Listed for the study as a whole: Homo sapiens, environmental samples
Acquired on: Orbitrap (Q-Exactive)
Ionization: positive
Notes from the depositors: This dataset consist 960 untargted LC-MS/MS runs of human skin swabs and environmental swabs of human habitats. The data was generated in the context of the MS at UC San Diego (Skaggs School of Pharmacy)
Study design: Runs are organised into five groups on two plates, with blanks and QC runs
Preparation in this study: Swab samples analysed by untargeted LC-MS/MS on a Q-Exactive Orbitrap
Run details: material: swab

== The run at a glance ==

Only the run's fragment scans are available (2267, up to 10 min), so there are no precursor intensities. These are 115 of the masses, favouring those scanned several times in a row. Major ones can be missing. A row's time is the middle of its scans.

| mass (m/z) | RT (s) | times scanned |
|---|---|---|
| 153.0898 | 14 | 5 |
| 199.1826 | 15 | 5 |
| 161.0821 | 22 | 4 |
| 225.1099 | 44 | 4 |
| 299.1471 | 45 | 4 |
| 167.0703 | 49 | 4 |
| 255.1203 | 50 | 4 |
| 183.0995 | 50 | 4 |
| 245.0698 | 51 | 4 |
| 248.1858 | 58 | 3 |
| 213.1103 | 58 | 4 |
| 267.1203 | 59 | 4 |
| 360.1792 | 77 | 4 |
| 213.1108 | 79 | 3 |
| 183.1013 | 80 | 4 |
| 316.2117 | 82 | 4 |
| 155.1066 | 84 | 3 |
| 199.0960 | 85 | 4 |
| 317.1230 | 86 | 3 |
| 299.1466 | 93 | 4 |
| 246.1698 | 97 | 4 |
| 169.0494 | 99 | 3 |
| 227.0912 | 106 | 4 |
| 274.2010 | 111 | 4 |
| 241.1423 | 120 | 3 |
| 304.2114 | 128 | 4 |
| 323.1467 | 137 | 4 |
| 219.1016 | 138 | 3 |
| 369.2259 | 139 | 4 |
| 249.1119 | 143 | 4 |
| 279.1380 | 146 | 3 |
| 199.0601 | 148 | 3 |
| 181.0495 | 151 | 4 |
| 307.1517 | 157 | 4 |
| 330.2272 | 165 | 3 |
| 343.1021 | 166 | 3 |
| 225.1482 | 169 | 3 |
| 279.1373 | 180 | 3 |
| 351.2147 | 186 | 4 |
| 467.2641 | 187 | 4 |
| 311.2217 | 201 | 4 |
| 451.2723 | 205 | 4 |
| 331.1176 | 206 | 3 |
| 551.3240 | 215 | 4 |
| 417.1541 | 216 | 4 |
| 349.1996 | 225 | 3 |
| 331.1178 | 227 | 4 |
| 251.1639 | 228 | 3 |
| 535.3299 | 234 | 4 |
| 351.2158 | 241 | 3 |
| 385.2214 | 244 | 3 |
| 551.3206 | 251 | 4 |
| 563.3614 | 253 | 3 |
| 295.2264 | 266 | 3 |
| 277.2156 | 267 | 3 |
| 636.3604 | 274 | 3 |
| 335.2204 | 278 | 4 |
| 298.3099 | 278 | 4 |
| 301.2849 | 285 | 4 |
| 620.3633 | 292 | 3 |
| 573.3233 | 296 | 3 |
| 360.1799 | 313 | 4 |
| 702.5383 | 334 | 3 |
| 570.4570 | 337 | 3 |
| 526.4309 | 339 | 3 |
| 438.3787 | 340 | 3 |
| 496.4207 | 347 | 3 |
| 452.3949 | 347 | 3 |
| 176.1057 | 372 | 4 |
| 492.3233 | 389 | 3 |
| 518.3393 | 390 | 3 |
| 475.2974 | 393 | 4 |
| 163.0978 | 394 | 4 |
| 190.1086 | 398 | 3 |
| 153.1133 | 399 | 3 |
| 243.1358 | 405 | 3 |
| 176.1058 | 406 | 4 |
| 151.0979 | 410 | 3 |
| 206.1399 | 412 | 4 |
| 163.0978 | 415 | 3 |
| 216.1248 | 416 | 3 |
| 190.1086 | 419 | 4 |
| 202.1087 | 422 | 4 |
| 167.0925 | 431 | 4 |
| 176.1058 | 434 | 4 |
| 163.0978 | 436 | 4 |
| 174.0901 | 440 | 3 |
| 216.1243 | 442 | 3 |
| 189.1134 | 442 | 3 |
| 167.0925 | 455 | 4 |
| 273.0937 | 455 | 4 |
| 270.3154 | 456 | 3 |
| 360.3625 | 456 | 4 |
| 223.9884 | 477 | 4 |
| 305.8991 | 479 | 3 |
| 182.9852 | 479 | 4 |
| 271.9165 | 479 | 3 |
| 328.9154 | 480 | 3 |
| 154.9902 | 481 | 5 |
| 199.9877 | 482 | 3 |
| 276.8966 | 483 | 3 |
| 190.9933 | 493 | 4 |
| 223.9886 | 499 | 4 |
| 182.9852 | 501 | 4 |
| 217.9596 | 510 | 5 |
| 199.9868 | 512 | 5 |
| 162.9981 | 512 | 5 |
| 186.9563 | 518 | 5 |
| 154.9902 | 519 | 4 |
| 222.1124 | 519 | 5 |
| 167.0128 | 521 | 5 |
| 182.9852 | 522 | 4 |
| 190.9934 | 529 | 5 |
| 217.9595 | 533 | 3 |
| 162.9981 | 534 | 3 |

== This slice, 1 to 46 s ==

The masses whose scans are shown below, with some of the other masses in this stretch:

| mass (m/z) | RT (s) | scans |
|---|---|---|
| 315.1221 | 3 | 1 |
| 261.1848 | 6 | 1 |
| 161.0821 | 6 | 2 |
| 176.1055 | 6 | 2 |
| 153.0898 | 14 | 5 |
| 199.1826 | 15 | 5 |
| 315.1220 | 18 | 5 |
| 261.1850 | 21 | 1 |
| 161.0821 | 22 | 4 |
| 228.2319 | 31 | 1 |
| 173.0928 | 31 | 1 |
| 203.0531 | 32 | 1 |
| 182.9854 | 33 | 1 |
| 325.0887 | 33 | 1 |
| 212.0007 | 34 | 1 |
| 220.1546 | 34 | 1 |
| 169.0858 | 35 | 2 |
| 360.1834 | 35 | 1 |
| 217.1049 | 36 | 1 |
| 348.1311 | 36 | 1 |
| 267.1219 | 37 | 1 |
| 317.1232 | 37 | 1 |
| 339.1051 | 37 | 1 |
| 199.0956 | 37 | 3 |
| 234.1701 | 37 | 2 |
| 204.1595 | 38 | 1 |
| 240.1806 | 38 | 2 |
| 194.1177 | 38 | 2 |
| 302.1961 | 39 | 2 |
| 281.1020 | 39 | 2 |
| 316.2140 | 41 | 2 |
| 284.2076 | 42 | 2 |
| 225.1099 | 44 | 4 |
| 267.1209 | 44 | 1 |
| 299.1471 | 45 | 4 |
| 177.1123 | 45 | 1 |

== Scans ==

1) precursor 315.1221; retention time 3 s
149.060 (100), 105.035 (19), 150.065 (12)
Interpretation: Likely Diethylene glycol dibenzoate, O=C(OCCOCCOC(=O)c1ccccc1)c1ccccc1 or a close isomer (C18H18O5, [M+H]+). (p = 0.89).
Annotated peaks: 149.060 C9H9O2+
Ranked candidates for C18H18O5 [M+H]+: 42% Diethylene glycol dibenzoate, O=C(OCCOCCOC(=O)c1ccccc1)c1ccccc1; 58% none of these

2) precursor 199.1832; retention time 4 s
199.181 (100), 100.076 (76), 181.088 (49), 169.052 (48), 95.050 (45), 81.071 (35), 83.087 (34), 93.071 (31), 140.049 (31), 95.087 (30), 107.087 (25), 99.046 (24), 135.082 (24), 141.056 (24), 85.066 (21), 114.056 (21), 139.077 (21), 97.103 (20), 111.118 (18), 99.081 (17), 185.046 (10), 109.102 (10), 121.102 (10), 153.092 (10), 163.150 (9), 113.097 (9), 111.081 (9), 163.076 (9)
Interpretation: Small ions: 81.071 C6H9+.

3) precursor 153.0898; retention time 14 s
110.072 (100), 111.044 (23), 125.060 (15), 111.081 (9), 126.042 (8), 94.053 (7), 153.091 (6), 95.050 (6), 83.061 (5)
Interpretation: Likely formula C9H12O2 ([M+H]+, ion C9H13O2+).

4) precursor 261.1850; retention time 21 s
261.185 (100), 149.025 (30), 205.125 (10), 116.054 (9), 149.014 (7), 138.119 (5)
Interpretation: Best ion formula, uncertain: C17H25O2+. A better scan would help confirm this.

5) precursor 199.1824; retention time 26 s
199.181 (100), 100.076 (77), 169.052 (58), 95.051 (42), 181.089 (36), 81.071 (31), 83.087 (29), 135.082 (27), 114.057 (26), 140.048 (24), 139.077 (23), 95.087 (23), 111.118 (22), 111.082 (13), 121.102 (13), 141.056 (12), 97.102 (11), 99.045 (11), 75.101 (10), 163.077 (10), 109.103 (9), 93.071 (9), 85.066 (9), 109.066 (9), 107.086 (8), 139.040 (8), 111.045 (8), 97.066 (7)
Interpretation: Small ions: 100.076 C5H10NO+.

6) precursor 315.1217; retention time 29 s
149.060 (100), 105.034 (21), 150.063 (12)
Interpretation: Likely Diethylene glycol dibenzoate, O=C(OCCOCCOC(=O)c1ccccc1)c1ccccc1 or a close isomer (C18H18O5, [M+H]+). (p = 0.89).
Annotated peaks: 105.034 C7H5O+; 149.060 C9H9O2+
Ranked candidates for C18H18O5 [M+H]+: 42% Diethylene glycol dibenzoate, O=C(OCCOCCOC(=O)c1ccccc1)c1ccccc1; 58% none of these

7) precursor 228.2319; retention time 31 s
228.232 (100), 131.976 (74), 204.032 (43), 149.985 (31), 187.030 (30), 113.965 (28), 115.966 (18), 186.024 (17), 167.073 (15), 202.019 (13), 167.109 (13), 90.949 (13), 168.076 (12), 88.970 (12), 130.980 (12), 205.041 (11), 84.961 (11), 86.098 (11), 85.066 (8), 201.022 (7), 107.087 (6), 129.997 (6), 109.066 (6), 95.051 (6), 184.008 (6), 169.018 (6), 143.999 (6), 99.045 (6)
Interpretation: Best ion formula, uncertain: C14H30NO+. A better scan would help confirm this. Much of the strong signal is not assigned to this ion.

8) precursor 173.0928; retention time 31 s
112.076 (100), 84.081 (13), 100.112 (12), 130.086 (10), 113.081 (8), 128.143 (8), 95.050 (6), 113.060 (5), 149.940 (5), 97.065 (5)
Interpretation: Likely formula C7H12N2O3 ([M+H]+, ion C7H13N2O3+). (p = 0.86).
Annotated peaks: 84.081 C5H10N+; 95.050 C6H7O+; 97.065 C6H9O+; 112.076 C6H10NO+; 113.060 C6H9O2+; 130.086 C6H12NO2+

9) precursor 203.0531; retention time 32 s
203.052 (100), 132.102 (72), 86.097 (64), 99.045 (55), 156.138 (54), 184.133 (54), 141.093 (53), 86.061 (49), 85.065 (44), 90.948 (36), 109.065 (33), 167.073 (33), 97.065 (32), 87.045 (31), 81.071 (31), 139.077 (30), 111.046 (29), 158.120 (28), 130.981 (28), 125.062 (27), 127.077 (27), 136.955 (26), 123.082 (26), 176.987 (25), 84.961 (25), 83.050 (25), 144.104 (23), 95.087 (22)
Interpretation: Unknown.

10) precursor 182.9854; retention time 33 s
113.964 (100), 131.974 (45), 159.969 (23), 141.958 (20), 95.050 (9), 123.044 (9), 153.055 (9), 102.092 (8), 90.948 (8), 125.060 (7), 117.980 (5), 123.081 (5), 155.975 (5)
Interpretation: Probably not a sample metabolite as such: iron adduct ion, FeC5H7N2O2+. A better scan would help confirm this. (p = 0.92)

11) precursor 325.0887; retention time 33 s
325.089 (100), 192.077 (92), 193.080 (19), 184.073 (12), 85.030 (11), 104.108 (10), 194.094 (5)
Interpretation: Ion formula C13H18NaO8+; adduct and structure open. This ion alone may not settle the call.

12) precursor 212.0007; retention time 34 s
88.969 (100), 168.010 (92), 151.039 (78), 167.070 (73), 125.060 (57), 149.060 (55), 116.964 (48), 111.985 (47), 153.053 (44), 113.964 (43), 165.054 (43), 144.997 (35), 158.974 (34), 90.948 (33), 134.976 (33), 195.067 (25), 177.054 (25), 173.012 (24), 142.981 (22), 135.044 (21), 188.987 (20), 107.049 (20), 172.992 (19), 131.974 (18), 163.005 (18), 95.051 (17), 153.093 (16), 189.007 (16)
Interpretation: Probably not a sample metabolite as such: iron adduct ion, FeC7H10NO3+. (p = 0.93)

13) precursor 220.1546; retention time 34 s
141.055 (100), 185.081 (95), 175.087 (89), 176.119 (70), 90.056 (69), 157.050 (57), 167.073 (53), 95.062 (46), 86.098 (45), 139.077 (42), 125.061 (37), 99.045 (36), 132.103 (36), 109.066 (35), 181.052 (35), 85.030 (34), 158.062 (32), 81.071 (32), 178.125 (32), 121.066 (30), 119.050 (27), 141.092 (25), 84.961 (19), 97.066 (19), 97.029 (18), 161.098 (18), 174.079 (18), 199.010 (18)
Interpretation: Best ion formula, uncertain: C10H22NO4+. A better scan would help confirm this. Much of the strong signal is not assigned to this ion.

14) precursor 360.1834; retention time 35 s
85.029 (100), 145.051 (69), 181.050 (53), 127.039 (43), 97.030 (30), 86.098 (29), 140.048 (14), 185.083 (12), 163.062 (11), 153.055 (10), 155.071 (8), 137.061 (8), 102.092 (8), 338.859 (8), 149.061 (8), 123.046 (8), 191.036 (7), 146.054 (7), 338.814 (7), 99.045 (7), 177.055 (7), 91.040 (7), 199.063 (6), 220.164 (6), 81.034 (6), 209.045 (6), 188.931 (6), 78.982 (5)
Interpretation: Small ions: 153.055 C8H9O3+, 127.039 C6H7O3+, 85.029 C4H5O2+, 81.034 C5H5O+.

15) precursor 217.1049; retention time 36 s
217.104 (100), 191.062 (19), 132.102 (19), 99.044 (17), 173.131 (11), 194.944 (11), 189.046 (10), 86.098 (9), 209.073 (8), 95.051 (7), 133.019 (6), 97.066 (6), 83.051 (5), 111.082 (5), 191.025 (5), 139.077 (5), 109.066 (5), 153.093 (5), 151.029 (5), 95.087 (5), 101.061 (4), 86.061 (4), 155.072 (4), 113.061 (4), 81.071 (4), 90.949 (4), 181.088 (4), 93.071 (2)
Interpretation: Best ion formula, uncertain: C9H14N4NaO+. A better scan would help confirm this.

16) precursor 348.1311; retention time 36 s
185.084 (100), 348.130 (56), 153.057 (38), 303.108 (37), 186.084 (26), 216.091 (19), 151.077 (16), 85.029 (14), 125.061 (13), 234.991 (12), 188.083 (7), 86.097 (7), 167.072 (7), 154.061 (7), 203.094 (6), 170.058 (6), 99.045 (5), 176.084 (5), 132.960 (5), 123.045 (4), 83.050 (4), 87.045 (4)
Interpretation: Likely Kinetin Riboside, OCC1OC(n2cnc3c(NCc4ccco4)ncnc32)C(O)C1O or a close isomer (C15H17N5O5, [M+H]+). A better scan would help confirm this. (p = 0.77).
Annotated peaks: 153.057 C11H7N+•; 185.084 C12H11NO+•; 303.108 C14H15N4O4+; 348.130 C15H18N5O5+ (precursor)
Ranked candidates for C15H17N5O5 [M+H]+: 38% Kinetin Riboside, OCC1OC(n2cnc3c(NCc4ccco4)ncnc32)C(O)C1O; 62% none of these

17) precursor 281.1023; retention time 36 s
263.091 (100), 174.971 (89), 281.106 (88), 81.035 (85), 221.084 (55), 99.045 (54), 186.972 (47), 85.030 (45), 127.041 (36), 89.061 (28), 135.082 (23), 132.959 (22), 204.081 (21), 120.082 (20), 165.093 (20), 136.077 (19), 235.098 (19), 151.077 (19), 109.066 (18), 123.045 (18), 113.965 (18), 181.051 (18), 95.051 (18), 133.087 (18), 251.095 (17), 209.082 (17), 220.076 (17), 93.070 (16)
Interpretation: Precursor loses H2O to 263.091, CH2O2 to 235.098. Small ions: 93.070 C7H9+, 89.061 C4H9O2+.

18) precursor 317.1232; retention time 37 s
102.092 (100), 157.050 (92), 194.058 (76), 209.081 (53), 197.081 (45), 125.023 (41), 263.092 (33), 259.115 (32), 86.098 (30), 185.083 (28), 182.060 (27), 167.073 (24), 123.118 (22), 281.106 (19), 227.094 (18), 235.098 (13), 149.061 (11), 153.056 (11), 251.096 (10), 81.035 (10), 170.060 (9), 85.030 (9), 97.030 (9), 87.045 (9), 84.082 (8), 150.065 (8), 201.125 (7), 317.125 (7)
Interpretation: Precursor loses 3 H2O to 263.092. Small ions: 125.023 C6H5O3+, 102.092 C5H12NO+.

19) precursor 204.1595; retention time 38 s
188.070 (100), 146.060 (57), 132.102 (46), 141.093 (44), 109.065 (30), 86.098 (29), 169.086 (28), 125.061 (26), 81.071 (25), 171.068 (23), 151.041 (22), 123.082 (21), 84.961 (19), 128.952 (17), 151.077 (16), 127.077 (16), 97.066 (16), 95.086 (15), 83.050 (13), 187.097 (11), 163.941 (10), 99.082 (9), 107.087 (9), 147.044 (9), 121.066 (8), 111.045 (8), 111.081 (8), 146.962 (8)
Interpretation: Best ion formula, uncertain: C10H22NO3+. Much of the strong signal is not assigned to this ion.

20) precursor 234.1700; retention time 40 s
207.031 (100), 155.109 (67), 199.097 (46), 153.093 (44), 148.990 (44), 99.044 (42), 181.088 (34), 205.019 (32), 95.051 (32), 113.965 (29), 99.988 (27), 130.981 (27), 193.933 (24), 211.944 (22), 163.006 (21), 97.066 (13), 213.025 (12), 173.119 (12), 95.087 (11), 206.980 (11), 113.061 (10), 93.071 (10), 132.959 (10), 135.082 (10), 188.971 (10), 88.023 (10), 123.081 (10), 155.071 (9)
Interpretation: Best ion formula, uncertain: C11H24NO4+. A better scan would help confirm this. Much of the strong signal is not assigned to this ion.

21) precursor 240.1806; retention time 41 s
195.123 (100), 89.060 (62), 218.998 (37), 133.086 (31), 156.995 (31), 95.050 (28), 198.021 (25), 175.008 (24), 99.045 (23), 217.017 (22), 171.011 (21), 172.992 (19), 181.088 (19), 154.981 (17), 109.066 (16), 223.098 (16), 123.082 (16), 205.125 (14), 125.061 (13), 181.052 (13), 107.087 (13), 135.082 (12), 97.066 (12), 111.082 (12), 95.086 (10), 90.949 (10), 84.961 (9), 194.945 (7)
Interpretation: Ion formula C10H26NO5+; adduct and structure open. A better scan would help confirm this. Much of the strong signal is not assigned to this ion.

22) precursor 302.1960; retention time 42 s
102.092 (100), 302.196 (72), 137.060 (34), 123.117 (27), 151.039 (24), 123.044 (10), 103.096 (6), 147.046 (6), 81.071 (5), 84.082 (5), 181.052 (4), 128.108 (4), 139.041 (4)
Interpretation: Likely CC1(C)CC(OC(=O)CCC(=O)O)CC(C)(C)N1CCO (C15H27NO5, [M+H]+). (p = 0.70).
Annotated peaks: 102.092 C5H12NO+; 123.044 C7H7O2+; 123.117 C9H15+; 137.060 C8H9O2+; 151.039 C8H7O3+; 302.196 C15H28NO5+ (precursor)
Ranked candidates for C15H27NO5 [M+H]+: 70% CC1(C)CC(OC(=O)CCC(=O)O)CC(C)(C)N1CCO; 30% none of these

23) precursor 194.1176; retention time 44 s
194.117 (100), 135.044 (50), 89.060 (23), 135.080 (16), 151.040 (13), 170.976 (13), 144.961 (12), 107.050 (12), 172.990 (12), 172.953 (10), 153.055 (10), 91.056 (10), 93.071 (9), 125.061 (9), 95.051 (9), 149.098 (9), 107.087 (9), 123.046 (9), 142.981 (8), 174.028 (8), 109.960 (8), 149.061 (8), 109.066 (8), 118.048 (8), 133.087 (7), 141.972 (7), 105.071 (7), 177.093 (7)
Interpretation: Ion formula C11H16NO2+; adduct and structure open.

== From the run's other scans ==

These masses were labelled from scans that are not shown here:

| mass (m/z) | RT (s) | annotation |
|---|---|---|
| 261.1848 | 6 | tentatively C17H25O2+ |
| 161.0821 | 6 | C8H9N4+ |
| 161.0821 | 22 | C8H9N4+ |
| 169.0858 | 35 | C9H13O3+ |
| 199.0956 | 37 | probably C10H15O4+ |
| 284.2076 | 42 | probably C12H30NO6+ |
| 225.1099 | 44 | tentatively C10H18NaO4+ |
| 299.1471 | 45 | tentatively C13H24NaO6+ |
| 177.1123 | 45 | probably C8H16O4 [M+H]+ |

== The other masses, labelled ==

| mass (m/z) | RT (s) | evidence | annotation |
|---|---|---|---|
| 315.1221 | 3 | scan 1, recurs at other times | likely Diethylene glycol dibenzoate or an isomer, C18H18O5 [M+H]+, usually a lab contaminant (perhaps background, or a peak's tail) |
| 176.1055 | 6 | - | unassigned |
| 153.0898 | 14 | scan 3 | probably C9H12O2 [M+H]+ |
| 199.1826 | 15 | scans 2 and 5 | unassigned |
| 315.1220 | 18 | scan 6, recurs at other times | likely Diethylene glycol dibenzoate or an isomer, C18H18O5 [M+H]+, usually a lab contaminant (perhaps background, or a peak's tail) |
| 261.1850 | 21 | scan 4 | tentatively C17H25O2+ |
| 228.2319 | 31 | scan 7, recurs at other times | tentatively C14H30NO+ (the spectrum may be mixed) (perhaps background, or a peak's tail) |
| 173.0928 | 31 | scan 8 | probably C7H12N2O3 [M+H]+ |
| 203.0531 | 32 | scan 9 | unassigned |
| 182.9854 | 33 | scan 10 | probably an iron adduct ion |
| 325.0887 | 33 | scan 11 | probably C13H18NaO8+ |
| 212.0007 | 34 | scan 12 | probably an iron adduct ion |
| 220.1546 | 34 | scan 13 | tentatively C10H22NO4+ (the spectrum may be mixed) |
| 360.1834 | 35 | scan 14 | unassigned |
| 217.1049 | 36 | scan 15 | tentatively C9H14N4NaO+ |
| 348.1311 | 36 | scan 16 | likely Kinetin Riboside or an isomer, C15H17N5O5 [M+H]+ |
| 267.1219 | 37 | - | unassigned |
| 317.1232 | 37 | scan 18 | unassigned |
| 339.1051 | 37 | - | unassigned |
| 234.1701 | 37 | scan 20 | tentatively C11H24NO4+ (the spectrum may be mixed) |
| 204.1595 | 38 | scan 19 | tentatively C10H22NO3+ (the spectrum may be mixed) |
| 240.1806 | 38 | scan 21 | probably C10H26NO5+ (the spectrum may be mixed) |
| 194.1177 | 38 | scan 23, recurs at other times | probably C11H16NO2+ (perhaps background, or a peak's tail) |
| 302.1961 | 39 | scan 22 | likely CC1(C)CC(OC(=O)CCC(=O)O)CC(C)(C)N1CCO, C15H27NO5 [M+H]+, usually a lab contaminant |
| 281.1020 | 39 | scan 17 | unassigned |
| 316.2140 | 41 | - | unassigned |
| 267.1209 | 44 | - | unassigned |